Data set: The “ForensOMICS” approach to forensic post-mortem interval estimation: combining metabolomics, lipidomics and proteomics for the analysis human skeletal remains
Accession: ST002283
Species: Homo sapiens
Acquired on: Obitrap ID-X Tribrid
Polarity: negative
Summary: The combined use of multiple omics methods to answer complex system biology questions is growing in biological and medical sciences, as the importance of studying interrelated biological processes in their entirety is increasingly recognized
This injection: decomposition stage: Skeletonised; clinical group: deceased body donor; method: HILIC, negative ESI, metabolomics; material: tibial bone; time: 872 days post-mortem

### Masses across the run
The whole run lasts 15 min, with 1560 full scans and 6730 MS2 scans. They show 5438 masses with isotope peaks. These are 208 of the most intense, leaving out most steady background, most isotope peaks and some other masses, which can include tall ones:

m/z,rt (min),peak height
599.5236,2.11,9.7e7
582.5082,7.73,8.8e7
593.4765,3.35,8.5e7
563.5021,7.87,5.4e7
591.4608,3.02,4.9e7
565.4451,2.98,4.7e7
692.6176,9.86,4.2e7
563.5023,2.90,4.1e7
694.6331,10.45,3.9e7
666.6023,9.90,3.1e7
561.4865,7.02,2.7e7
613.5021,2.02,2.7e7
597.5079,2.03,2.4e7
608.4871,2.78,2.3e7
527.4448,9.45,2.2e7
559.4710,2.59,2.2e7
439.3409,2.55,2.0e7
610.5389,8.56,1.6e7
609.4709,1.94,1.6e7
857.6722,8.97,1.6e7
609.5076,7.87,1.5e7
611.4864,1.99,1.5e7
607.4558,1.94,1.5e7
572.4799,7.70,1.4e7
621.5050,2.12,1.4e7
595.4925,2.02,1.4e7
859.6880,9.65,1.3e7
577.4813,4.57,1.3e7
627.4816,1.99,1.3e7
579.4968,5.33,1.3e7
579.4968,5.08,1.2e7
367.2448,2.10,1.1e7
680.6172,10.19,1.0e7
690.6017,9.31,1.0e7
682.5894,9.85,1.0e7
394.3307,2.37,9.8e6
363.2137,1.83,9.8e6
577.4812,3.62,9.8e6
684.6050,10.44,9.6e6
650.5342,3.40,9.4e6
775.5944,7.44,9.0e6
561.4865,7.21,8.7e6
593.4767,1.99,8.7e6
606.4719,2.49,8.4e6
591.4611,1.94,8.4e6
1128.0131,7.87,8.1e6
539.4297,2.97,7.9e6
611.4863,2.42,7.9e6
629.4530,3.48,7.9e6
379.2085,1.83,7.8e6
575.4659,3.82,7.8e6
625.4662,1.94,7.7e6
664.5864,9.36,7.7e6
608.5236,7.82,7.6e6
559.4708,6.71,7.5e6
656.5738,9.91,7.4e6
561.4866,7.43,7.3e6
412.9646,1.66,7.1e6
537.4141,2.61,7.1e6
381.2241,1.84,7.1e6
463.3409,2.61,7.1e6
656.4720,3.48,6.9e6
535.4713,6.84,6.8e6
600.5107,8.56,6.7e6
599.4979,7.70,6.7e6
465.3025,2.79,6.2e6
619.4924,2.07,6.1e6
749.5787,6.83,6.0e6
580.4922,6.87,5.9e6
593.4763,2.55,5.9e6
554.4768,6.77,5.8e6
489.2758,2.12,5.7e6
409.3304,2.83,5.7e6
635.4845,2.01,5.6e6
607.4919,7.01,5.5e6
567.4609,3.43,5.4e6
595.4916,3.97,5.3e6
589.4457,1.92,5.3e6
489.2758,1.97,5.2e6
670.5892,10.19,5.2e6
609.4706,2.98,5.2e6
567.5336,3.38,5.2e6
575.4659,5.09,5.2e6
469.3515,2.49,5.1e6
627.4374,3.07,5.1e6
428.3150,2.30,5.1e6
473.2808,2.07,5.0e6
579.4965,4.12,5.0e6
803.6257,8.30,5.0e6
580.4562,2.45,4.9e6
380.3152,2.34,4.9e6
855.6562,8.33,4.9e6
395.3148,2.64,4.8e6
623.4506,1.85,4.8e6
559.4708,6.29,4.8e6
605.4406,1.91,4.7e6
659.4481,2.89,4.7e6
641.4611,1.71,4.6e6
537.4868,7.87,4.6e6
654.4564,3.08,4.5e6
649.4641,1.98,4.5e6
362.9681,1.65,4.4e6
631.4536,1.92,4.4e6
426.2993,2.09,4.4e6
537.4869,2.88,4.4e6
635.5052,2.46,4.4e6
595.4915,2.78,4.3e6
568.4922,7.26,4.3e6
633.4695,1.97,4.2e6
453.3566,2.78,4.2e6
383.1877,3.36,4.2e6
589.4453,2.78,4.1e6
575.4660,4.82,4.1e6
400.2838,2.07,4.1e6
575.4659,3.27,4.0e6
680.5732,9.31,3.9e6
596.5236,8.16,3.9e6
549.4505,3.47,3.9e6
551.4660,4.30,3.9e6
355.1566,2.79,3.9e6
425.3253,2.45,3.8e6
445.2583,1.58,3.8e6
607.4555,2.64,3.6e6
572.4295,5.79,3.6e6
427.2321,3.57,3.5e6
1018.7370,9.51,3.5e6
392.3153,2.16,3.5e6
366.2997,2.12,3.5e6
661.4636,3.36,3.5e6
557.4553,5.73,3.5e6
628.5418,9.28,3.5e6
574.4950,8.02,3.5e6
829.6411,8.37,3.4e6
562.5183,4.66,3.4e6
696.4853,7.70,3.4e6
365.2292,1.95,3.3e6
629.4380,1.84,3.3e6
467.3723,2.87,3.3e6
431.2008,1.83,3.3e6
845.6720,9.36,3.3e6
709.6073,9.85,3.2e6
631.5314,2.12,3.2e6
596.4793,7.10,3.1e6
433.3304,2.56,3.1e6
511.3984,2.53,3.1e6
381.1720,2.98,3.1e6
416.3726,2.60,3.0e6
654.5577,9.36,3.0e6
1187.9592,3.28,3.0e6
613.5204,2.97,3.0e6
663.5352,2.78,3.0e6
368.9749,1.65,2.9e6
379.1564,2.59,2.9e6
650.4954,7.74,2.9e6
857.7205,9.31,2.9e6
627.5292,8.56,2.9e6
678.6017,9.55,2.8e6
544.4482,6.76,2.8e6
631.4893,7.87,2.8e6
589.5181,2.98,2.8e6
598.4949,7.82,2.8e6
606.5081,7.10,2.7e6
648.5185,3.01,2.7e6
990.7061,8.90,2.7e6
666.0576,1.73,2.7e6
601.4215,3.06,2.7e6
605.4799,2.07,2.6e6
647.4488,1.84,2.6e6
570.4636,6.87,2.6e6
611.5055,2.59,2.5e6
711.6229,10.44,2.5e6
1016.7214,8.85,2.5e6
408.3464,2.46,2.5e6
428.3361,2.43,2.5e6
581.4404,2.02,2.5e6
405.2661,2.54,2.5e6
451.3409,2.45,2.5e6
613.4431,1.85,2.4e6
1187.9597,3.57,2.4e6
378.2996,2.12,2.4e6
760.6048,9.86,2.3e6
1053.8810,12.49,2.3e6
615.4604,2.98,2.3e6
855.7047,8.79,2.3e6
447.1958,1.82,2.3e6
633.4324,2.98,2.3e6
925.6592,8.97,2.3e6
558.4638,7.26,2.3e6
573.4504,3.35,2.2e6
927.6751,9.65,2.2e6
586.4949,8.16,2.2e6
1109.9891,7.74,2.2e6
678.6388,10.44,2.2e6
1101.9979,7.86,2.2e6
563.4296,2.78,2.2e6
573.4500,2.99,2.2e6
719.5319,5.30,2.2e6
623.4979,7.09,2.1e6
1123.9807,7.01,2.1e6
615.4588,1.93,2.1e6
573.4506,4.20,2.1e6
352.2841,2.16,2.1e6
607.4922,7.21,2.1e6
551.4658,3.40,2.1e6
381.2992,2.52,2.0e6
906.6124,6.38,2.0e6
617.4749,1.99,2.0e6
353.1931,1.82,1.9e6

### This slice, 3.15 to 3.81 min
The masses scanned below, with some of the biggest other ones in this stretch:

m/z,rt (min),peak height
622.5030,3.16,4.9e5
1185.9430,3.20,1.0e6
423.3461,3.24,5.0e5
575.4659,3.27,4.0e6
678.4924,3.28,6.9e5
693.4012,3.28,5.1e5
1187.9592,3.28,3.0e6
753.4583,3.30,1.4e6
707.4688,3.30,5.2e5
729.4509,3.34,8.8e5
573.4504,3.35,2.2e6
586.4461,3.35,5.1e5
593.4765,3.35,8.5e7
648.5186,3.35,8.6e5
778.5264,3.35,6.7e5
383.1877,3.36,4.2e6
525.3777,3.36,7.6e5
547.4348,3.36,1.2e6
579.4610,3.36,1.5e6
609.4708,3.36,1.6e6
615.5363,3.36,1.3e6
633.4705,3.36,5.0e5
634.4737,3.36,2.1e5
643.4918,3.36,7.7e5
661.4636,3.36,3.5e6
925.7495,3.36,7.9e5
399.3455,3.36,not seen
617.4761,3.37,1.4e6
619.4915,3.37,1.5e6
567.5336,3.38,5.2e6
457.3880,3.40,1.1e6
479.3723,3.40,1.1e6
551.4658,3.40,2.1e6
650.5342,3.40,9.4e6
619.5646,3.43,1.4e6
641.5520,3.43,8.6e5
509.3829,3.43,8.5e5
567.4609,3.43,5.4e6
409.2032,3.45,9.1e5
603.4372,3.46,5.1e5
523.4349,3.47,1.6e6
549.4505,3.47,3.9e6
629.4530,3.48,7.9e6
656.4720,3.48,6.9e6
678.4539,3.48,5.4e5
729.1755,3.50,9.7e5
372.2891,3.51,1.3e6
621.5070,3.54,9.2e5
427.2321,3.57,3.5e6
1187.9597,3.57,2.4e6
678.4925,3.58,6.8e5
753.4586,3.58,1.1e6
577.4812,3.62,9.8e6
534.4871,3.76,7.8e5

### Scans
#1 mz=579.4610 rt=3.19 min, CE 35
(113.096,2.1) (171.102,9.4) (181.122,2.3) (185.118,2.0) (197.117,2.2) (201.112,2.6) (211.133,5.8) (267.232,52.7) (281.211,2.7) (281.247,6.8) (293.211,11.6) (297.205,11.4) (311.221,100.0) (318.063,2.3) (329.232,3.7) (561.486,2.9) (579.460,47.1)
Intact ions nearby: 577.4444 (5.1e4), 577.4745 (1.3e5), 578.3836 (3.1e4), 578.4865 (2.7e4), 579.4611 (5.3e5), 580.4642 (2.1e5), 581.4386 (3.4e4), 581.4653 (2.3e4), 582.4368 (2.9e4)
Composition C35H63O6-; not identified further. Likely class: Fatty Acyls.
Peak formulas, by exact mass: m/z 579.460 precursor | m/z 311.221 C18H31O4- | m/z 297.205 C17H29O4- | m/z 293.211 C18H29O3- | m/z 281.247 C18H33O2- | m/z 267.232 C17H31O2- | m/z 211.133 C12H19O3- | m/z 171.102 C9H15O3-

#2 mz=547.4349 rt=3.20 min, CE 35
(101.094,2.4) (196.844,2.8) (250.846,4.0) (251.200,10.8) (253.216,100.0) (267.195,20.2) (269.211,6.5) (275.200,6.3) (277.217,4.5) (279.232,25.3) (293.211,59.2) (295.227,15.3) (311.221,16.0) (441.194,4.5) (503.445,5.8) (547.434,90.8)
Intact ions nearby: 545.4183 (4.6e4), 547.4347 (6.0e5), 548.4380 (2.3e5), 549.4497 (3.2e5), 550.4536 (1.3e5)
Composition C34H59O5-; not identified further. Likely class: Fatty Acyls.
Peak formulas, by exact mass: m/z 547.434 precursor | m/z 503.445 C33H59O3- loss of CO2 | m/z 311.221 C18H31O4- | m/z 295.227 C18H31O3- | m/z 293.211 C18H29O3- | m/z 279.232 C18H31O2- | m/z 277.217 C18H29O2- | m/z 275.200 C18H27O2- | m/z 269.211 C16H29O3- | m/z 267.195 C16H27O3- | m/z 253.216 C16H29O2- | m/z 251.200 C16H27O2-

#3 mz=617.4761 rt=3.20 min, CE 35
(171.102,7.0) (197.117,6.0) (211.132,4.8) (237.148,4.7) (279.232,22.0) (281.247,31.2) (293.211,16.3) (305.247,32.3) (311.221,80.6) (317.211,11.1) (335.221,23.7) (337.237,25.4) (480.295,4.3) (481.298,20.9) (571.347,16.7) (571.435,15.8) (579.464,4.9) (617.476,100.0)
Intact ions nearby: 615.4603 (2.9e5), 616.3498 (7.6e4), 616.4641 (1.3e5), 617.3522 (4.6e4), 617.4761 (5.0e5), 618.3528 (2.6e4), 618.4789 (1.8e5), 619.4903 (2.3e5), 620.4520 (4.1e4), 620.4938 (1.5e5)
Ion C38H65O6-, likely [M+CH3COO]- of C36H62O4; structure open. Likely class: Fatty Acyls. This ion alone may not settle the call.
Peak formulas, by exact mass: m/z 617.476 precursor | m/z 579.464 C35H63O6- loss of C3H2 | m/z 571.435 C36H59O5- loss of C2H6O | m/z 337.237 C20H33O4- | m/z 335.221 C20H31O4- | m/z 317.211 C20H29O3- | m/z 311.221 C18H31O4- | m/z 305.247 C20H33O2- | m/z 293.211 C18H29O3- | m/z 281.247 C18H33O2- | m/z 279.232 C18H31O2- | m/z 237.148 C14H21O3- | m/z 211.132 C12H19O3- | m/z 197.117 C11H17O3- | m/z 171.102 C9H15O3-

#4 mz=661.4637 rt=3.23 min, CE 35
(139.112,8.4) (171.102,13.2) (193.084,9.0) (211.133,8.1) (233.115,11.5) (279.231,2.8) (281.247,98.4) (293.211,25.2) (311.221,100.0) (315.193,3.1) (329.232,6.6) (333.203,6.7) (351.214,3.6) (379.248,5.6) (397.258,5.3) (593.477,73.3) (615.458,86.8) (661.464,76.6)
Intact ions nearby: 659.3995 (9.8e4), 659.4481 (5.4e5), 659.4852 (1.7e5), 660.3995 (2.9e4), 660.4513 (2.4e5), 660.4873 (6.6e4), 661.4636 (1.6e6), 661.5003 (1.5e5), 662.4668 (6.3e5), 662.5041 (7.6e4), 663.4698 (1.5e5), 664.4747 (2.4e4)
Composition C37H66NaO8-; not identified further. Likely class: Fatty Acyls. This ion alone may not settle the call.
Peak formulas, by exact mass: m/z 661.464 precursor | m/z 615.458 C36H64NaO6- loss of CH2O2 | m/z 233.115 C12H18NaO3- | m/z 211.133 C12H19O3- | m/z 193.084 C9H14NaO3- | m/z 171.102 C9H15O3- | m/z 139.112 C9H15O-

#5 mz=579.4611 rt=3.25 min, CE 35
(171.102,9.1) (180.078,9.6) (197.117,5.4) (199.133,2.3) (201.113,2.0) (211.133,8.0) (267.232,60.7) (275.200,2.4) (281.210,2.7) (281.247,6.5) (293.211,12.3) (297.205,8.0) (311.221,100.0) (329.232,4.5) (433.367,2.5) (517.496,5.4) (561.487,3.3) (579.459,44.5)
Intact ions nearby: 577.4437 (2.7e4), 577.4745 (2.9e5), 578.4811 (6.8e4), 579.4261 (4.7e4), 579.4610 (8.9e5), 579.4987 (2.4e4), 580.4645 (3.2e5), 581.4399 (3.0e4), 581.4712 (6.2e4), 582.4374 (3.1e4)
Composition C35H63O6-; not identified further. Likely class: Fatty Acyls.
Peak formulas, by exact mass: m/z 579.459 precursor | m/z 329.232 C18H33O5- | m/z 311.221 C18H31O4- | m/z 297.205 C17H29O4- | m/z 293.211 C18H29O3- | m/z 281.247 C18H33O2- | m/z 267.232 C17H31O2- | m/z 211.133 C12H19O3- | m/z 197.117 C11H17O3- | m/z 171.102 C9H15O3-

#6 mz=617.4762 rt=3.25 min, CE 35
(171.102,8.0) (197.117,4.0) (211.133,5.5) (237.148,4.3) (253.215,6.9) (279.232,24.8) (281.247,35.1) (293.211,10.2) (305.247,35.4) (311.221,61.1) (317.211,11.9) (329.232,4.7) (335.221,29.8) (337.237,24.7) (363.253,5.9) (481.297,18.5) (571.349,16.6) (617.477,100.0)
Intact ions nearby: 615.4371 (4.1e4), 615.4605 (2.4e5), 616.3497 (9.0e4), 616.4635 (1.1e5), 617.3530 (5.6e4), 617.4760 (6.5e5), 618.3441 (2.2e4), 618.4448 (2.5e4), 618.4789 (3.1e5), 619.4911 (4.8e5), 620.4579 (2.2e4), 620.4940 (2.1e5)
Ion C38H65O6-, likely [M+CH3COO]- of C36H62O4; structure open. This ion alone may not settle the call.
Peak formulas, by exact mass: m/z 617.477 precursor | m/z 363.253 C22H35O4- | m/z 337.237 C20H33O4- | m/z 335.221 C20H31O4- | m/z 329.232 C18H33O5- | m/z 317.211 C20H29O3- | m/z 311.221 C18H31O4- | m/z 305.247 C20H33O2- | m/z 293.211 C18H29O3- | m/z 281.247 C18H33O2- | m/z 279.232 C18H31O2- | m/z 253.215 C16H29O2- | m/z 237.148 C14H21O3- | m/z 211.133 C12H19O3- | m/z 197.117 C11H17O3- | m/z 171.102 C9H15O3-

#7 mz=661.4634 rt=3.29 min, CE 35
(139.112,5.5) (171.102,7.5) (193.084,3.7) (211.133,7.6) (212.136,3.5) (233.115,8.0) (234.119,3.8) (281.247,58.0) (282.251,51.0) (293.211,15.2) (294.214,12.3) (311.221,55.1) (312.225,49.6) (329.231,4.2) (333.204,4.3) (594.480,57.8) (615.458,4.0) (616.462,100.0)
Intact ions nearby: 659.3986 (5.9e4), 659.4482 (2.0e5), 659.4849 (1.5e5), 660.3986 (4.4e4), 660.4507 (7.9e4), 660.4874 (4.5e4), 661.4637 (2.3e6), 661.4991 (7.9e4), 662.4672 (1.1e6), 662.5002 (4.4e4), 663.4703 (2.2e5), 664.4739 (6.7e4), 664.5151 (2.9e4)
Composition C37H66NaO8-; not identified further. Likely class: Fatty Acyls. This ion alone may not settle the call.
Peak formulas, by exact mass: m/z 615.458 C36H64NaO6- loss of CH2O2 | m/z 233.115 C12H18NaO3- | m/z 171.102 C9H15O3- | m/z 139.112 C9H15O-

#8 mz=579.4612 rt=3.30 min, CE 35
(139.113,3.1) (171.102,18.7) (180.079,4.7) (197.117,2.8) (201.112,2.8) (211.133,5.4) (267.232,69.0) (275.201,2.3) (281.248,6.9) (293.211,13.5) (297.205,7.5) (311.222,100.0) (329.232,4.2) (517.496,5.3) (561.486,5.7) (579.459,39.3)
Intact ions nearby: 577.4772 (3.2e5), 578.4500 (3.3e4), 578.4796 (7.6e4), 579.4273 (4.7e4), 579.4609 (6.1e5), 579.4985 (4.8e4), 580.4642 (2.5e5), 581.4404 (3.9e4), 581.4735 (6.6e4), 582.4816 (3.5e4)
Composition C35H63O6-; not identified further. Likely class: Fatty Acyls.
Peak formulas, by exact mass: m/z 579.459 precursor | m/z 329.232 C18H33O5- | m/z 311.222 C18H31O4- | m/z 297.205 C17H29O4- | m/z 293.211 C18H29O3- | m/z 281.248 C18H33O2- | m/z 267.232 C17H31O2- | m/z 211.133 C12H19O3- | m/z 171.102 C9H15O3-

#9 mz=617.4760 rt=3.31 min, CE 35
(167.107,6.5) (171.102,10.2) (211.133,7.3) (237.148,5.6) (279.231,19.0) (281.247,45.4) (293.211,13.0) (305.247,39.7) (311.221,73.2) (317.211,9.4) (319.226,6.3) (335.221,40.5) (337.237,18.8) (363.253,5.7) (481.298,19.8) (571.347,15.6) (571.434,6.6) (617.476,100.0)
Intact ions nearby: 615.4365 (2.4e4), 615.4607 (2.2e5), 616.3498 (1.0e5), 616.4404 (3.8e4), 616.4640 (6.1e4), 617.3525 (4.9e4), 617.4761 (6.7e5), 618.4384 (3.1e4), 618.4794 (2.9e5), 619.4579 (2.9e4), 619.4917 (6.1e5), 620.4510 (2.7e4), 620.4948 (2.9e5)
Ion C38H65O6-, likely [M+CH3COO]- of C36H62O4; structure open. This ion alone may not settle the call.
Peak formulas, by exact mass: m/z 617.476 precursor | m/z 571.434 C36H59O5- loss of C2H6O | m/z 363.253 C22H35O4- | m/z 337.237 C20H33O4- | m/z 335.221 C20H31O4- | m/z 319.226 C20H31O3- | m/z 317.211 C20H29O3- | m/z 311.221 C18H31O4- | m/z 305.247 C20H33O2- | m/z 293.211 C18H29O3- | m/z 281.247 C18H33O2- | m/z 279.231 C18H31O2- | m/z 237.148 C14H21O3- | m/z 211.133 C12H19O3- | m/z 171.102 C9H15O3- | m/z 167.107 C10H15O2-

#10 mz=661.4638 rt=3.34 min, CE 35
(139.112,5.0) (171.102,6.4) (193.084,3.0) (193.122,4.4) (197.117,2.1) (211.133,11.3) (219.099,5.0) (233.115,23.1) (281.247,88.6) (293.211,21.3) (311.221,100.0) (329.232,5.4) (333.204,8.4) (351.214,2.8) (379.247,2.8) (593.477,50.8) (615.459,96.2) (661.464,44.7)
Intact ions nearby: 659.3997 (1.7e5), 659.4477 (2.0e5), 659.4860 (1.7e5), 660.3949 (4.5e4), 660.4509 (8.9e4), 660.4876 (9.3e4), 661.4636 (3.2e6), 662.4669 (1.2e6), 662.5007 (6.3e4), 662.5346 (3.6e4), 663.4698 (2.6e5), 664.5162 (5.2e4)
Composition C37H66NaO8-; not identified further. Likely class: Fatty Acyls. This ion alone may not settle the call.
Peak formulas, by exact mass: m/z 661.464 precursor | m/z 615.459 C36H64NaO6- loss of CH2O2 | m/z 233.115 C12H18NaO3- | m/z 219.099 C11H16NaO3- | m/z 211.133 C12H19O3- | m/z 193.122 C12H17O2- | m/z 171.102 C9H15O3- | m/z 139.112 C9H15O-

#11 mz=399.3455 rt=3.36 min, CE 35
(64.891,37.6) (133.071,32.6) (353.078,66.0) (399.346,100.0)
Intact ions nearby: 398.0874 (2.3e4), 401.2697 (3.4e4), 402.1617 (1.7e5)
Ion formula probably C24H47O4-. This scan alone may not settle the call. Much of the strong signal is not assigned to this ion.

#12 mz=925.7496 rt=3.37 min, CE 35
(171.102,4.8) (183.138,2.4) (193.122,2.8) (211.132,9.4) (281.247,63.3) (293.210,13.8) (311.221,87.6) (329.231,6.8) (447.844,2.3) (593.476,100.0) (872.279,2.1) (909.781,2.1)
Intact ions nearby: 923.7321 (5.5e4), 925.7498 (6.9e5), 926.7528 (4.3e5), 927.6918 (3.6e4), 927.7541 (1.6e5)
Ion formula probably C58H101O8-.
Peak formulas, by exact mass: m/z 593.476 C36H65O6- | m/z 329.231 C18H33O5- | m/z 311.221 C18H31O4- | m/z 293.210 C18H29O3- | m/z 281.247 C18H33O2- | m/z 211.132 C12H19O3- | m/z 171.102 C9H15O3-

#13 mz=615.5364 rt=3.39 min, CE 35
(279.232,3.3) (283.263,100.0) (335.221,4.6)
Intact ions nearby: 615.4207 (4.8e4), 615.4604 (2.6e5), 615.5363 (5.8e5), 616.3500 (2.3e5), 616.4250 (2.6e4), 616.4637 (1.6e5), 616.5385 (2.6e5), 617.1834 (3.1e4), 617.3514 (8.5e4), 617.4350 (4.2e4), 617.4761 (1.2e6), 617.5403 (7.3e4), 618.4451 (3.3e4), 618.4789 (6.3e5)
Ion C40H71O4-, likely [M-H]- of C40H72O4; structure open.
Structure candidates for C40H72O4 [M-H]-, most likely first: 9-octadecanoyloxydocosa-10,13,16-trienoic acid, CCCCCC=CCC=CCC=CC(CCCCCCCC(=O)O)OC(=O)CCCCCCCCCCCCCCCCC (0.28) | other (0.72)
Peak formulas, by exact mass: m/z 335.221 C20H31O4- | m/z 283.263 C18H35O2-

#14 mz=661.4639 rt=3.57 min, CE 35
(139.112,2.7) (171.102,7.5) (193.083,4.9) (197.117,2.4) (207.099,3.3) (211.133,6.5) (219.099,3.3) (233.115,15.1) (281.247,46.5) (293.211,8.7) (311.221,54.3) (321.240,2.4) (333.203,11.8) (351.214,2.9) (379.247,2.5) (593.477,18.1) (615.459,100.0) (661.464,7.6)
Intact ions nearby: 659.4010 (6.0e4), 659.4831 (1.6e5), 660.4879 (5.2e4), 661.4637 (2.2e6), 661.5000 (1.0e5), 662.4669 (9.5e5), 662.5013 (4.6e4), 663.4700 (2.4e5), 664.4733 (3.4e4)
Ion formula probably C37H66NaO8-. This ion alone may not settle the call.
Peak formulas, by exact mass: m/z 661.464 precursor | m/z 615.459 C36H64NaO6- loss of CH2O2 | m/z 233.115 C12H18NaO3- | m/z 211.133 C12H19O3- | m/z 193.083 C9H14NaO3- | m/z 171.102 C9H15O3-

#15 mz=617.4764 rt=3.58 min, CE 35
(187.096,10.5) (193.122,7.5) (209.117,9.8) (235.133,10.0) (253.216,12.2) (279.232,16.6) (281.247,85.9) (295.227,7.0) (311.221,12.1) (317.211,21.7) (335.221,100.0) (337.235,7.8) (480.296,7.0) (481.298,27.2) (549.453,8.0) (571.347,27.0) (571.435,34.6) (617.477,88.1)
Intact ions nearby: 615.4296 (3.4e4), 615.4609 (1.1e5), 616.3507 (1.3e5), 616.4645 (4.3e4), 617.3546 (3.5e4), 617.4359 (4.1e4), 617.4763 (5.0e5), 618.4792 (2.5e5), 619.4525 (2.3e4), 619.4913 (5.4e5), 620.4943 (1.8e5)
Ion formula probably C38H65O6-.
Peak formulas, by exact mass: m/z 617.477 precursor | m/z 571.435 C36H59O5- loss of C2H6O | m/z 549.453 C34H61O5- loss of C4H4O | m/z 337.235 C20H33O4- | m/z 335.221 C20H31O4- | m/z 317.211 C20H29O3- | m/z 311.221 C18H31O4- | m/z 295.227 C18H31O3- | m/z 281.247 C18H33O2- | m/z 279.232 C18H31O2- | m/z 253.216 C16H29O2- | m/z 235.133 C14H19O3- | m/z 209.117 C12H17O3- | m/z 193.122 C12H17O2- | m/z 187.096 C9H15O4-

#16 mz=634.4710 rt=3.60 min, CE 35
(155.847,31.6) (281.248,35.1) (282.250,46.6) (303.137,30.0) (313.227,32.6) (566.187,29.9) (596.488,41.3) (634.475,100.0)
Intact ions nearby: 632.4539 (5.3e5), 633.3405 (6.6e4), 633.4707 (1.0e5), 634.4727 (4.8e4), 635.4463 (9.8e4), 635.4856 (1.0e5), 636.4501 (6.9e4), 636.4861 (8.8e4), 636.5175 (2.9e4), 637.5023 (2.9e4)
Ion formula probably C34H68NO7S-. This ion alone may not settle the call.

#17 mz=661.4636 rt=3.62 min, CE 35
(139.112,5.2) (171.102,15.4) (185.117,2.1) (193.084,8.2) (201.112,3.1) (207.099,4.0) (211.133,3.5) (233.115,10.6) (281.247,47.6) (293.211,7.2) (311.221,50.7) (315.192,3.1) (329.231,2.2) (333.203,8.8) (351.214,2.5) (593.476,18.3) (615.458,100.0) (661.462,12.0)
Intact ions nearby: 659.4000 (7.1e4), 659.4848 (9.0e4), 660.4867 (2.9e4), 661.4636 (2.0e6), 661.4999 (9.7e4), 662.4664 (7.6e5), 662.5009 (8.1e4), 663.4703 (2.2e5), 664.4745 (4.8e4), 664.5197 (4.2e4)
Ion formula probably C37H66NaO8-. This ion alone may not settle the call.
Peak formulas, by exact mass: m/z 661.462 precursor | m/z 615.458 C36H64NaO6- loss of CH2O2 | m/z 233.115 C12H18NaO3- | m/z 207.099 C10H16NaO3- | m/z 193.084 C9H14NaO3- | m/z 171.102 C9H15O3- | m/z 139.112 C9H15O-

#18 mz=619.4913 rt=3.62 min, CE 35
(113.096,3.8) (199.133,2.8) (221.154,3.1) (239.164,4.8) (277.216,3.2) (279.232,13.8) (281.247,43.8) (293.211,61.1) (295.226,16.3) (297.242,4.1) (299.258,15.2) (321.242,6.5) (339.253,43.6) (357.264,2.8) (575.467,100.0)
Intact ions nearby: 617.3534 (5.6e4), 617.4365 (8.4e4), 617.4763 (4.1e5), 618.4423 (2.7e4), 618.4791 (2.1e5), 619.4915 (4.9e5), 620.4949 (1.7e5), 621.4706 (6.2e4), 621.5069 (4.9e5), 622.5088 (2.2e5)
Ion formula probably C38H67O6-. This ion alone may not settle the call.
Peak formulas, by exact mass: m/z 575.467 C36H63O5- loss of C2H4O | m/z 339.253 C20H35O4- | m/z 321.242 C20H33O3- | m/z 299.258 C18H35O3- | m/z 297.242 C18H33O3- | m/z 295.226 C18H31O3- | m/z 293.211 C18H29O3- | m/z 281.247 C18H33O2- | m/z 279.232 C18H31O2- | m/z 239.164 C14H23O3-

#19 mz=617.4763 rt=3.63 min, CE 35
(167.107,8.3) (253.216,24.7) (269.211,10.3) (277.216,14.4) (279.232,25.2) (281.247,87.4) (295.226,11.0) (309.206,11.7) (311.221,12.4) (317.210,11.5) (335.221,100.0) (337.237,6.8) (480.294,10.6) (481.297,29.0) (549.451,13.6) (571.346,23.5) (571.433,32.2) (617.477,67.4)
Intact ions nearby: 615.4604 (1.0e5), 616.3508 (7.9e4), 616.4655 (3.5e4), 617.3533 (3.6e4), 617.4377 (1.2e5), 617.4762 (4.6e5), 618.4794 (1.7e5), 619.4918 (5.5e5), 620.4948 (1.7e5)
Ion formula probably C38H65O6-.
Peak formulas, by exact mass: m/z 617.477 precursor | m/z 571.433 C36H59O5- loss of C2H6O | m/z 549.451 C34H61O5- loss of C4H4O | m/z 337.237 C20H33O4- | m/z 335.221 C20H31O4- | m/z 317.210 C20H29O3- | m/z 311.221 C18H31O4- | m/z 309.206 C18H29O4- | m/z 295.226 C18H31O3- | m/z 281.247 C18H33O2- | m/z 279.232 C18H31O2- | m/z 277.216 C18H29O2- | m/z 269.211 C16H29O3- | m/z 253.216 C16H29O2- | m/z 167.107 C10H15O2-

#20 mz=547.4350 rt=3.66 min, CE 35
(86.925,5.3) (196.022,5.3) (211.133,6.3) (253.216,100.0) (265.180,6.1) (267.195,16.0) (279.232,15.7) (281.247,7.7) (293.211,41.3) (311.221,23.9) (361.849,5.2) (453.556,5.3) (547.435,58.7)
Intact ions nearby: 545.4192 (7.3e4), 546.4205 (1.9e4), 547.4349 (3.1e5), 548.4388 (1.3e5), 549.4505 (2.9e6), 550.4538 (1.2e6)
Ion formula probably C34H59O5-.
Peak formulas, by exact mass: m/z 547.435 precursor | m/z 311.221 C18H31O4- | m/z 293.211 C18H29O3- | m/z 281.247 C18H33O2- | m/z 279.232 C18H31O2- | m/z 267.195 C16H27O3- | m/z 265.180 C16H25O3- | m/z 253.216 C16H29O2- | m/z 211.133 C12H19O3-

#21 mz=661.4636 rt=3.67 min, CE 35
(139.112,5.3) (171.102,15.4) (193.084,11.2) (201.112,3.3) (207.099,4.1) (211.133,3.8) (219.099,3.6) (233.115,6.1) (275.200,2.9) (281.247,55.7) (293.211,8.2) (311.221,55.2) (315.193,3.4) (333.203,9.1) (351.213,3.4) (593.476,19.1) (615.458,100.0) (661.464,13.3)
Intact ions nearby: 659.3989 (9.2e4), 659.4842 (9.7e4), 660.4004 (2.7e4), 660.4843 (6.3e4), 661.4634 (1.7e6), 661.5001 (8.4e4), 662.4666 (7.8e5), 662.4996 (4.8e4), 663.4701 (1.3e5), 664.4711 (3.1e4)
Ion formula probably C37H66NaO8-. This ion alone may not settle the call.
Peak formulas, by exact mass: m/z 661.464 precursor | m/z 615.458 C36H64NaO6- loss of CH2O2 | m/z 233.115 C12H18NaO3- | m/z 207.099 C10H16NaO3- | m/z 193.084 C9H14NaO3- | m/z 171.102 C9H15O3- | m/z 139.112 C9H15O-

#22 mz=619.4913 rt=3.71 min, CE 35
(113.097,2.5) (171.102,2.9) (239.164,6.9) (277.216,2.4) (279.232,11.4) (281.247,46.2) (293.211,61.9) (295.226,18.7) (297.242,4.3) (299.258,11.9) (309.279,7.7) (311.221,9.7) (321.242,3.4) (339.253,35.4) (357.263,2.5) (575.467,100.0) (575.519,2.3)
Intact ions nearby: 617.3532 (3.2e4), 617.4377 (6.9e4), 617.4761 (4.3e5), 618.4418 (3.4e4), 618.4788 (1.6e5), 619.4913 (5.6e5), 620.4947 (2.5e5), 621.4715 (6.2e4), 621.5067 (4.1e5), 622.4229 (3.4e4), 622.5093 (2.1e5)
Ion formula probably C38H67O6-. This ion alone may not settle the call.
Peak formulas, by exact mass: m/z 575.467 C36H63O5- loss of C2H4O | m/z 339.253 C20H35O4- | m/z 311.221 C18H31O4- | m/z 309.279 C20H37O2- | m/z 299.258 C18H35O3- | m/z 297.242 C18H33O3- | m/z 295.226 C18H31O3- | m/z 293.211 C18H29O3- | m/z 281.247 C18H33O2- | m/z 279.232 C18H31O2- | m/z 239.164 C14H23O3-

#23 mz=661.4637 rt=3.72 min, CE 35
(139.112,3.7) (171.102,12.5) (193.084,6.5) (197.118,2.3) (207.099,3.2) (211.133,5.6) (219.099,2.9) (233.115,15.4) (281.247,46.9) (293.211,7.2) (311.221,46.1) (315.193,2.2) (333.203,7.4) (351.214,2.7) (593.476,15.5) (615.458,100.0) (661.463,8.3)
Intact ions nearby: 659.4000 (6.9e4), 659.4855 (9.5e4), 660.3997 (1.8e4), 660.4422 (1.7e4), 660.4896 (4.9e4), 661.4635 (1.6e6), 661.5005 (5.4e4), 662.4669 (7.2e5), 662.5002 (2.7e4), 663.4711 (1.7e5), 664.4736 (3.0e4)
Ion formula probably C37H66NaO8-. This ion alone may not settle the call.
Peak formulas, by exact mass: m/z 661.463 precursor | m/z 615.458 C36H64NaO6- loss of CH2O2 | m/z 233.115 C12H18NaO3- | m/z 193.084 C9H14NaO3- | m/z 171.102 C9H15O3-

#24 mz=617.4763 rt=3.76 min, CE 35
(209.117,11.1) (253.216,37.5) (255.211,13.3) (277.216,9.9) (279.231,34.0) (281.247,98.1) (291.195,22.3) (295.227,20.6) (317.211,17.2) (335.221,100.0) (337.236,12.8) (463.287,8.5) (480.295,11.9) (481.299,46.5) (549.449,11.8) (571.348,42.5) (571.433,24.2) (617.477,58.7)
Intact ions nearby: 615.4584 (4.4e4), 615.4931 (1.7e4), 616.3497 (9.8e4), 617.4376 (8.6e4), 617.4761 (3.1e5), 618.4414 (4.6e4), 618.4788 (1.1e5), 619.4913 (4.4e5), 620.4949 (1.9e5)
Ion formula probably C38H65O6-.
Peak formulas, by exact mass: m/z 617.477 precursor | m/z 571.433 C36H59O5- loss of C2H6O | m/z 549.449 C34H61O5- loss of C4H4O | m/z 337.236 C20H33O4- | m/z 335.221 C20H31O4- | m/z 317.211 C20H29O3- | m/z 295.227 C18H31O3- | m/z 291.195 C18H27O3- | m/z 281.247 C18H33O2- | m/z 279.231 C18H31O2- | m/z 277.216 C18H29O2- | m/z 255.211 C19H27- | m/z 253.216 C16H29O2- | m/z 209.117 C12H17O3-

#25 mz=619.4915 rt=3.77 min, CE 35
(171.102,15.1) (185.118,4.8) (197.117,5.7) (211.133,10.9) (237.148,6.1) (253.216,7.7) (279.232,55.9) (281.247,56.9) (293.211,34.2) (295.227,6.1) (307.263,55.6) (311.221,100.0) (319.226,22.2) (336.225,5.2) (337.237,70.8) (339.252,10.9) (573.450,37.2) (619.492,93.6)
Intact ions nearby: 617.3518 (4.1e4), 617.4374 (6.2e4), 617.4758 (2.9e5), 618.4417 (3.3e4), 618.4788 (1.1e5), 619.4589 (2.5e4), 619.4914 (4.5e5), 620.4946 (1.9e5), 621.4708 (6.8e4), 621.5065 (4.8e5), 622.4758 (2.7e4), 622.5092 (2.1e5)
Ion formula probably C38H67O6-.
Peak formulas, by exact mass: m/z 619.492 precursor | m/z 573.450 C36H61O5- loss of C2H6O | m/z 339.252 C20H35O4- | m/z 337.237 C20H33O4- | m/z 319.226 C20H31O3- | m/z 311.221 C18H31O4- | m/z 307.263 C20H35O2- | m/z 295.227 C18H31O3- | m/z 293.211 C18H29O3- | m/z 281.247 C18H33O2- | m/z 279.232 C18H31O2- | m/z 253.216 C16H29O2- | m/z 237.148 C14H21O3- | m/z 211.133 C12H19O3- | m/z 197.117 C11H17O3- | m/z 185.118 C10H17O3- | m/z 171.102 C9H15O3-

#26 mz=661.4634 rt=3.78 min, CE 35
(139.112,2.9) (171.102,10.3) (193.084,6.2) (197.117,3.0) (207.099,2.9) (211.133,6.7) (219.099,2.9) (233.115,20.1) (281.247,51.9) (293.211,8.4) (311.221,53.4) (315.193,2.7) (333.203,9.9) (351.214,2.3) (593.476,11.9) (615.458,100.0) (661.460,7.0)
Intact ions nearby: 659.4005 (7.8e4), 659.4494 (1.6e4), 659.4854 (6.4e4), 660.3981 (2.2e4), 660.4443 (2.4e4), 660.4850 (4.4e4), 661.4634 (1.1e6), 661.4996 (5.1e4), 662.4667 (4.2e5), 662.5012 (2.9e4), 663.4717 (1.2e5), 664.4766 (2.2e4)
Ion formula probably C37H66NaO8-. This ion alone may not settle the call.
Peak formulas, by exact mass: m/z 661.460 precursor | m/z 615.458 C36H64NaO6- loss of CH2O2 | m/z 233.115 C12H18NaO3- | m/z 211.133 C12H19O3- | m/z 193.084 C9H14NaO3- | m/z 171.102 C9H15O3-

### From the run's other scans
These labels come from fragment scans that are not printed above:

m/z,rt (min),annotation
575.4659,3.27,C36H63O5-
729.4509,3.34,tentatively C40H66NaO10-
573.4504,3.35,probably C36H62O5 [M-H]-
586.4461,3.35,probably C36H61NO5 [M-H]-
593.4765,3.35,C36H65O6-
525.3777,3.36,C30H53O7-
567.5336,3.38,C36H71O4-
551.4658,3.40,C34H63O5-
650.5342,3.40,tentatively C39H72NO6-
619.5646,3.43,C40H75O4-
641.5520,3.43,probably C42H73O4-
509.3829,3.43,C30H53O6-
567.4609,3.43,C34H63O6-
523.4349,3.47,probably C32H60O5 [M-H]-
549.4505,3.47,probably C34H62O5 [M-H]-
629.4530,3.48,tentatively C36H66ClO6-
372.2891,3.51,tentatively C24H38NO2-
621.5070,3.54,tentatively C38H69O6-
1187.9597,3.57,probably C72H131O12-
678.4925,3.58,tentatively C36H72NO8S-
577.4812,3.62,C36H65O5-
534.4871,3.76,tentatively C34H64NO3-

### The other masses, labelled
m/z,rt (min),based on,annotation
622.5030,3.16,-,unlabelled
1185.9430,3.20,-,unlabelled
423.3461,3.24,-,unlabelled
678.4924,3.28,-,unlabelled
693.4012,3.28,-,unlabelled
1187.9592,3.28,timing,probably [2M-H]- of the molecule that gives 593.4765 (C36H66O6)
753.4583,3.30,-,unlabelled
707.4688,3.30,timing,probably [M+CF3COO]- of the molecule that gives 593.4765 (C36H66O6)
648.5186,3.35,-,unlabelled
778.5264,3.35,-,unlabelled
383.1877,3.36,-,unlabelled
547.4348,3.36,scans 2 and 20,C34H59O5-
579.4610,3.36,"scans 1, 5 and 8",C35H63O6-
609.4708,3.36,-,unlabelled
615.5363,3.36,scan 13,probably C40H72O4 [M-H]-
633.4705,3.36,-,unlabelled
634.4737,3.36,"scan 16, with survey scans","probably an isotope peak of 633.4705, and not the ion that its scan alone suggests"
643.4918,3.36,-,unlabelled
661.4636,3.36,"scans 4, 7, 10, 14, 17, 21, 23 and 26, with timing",probably [M-H+HCOONa]- of the molecule that gives 593.4765 (C36H66O6)
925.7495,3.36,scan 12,tentatively C58H101O8-
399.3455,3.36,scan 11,"tentatively C24H47O4- (the spectrum may be mixed) (not in the survey scan, so doubtful)"
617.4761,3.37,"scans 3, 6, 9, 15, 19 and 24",probably C36H62O4 [M+CH3COO]-
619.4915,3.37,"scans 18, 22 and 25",tentatively C38H67O6-
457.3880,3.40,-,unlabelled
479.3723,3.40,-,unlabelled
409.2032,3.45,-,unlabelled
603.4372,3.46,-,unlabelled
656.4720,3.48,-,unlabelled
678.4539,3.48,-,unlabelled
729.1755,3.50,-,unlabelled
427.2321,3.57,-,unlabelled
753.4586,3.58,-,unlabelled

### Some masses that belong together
- At 3.35 min, 4 masses probably come from one molecule, C36H66O6: 593.4765 [M-H]-, 661.4636 [M-H+HCOONa]-, 707.4688 [M+CF3COO]- and 1187.9592 [2M-H]-.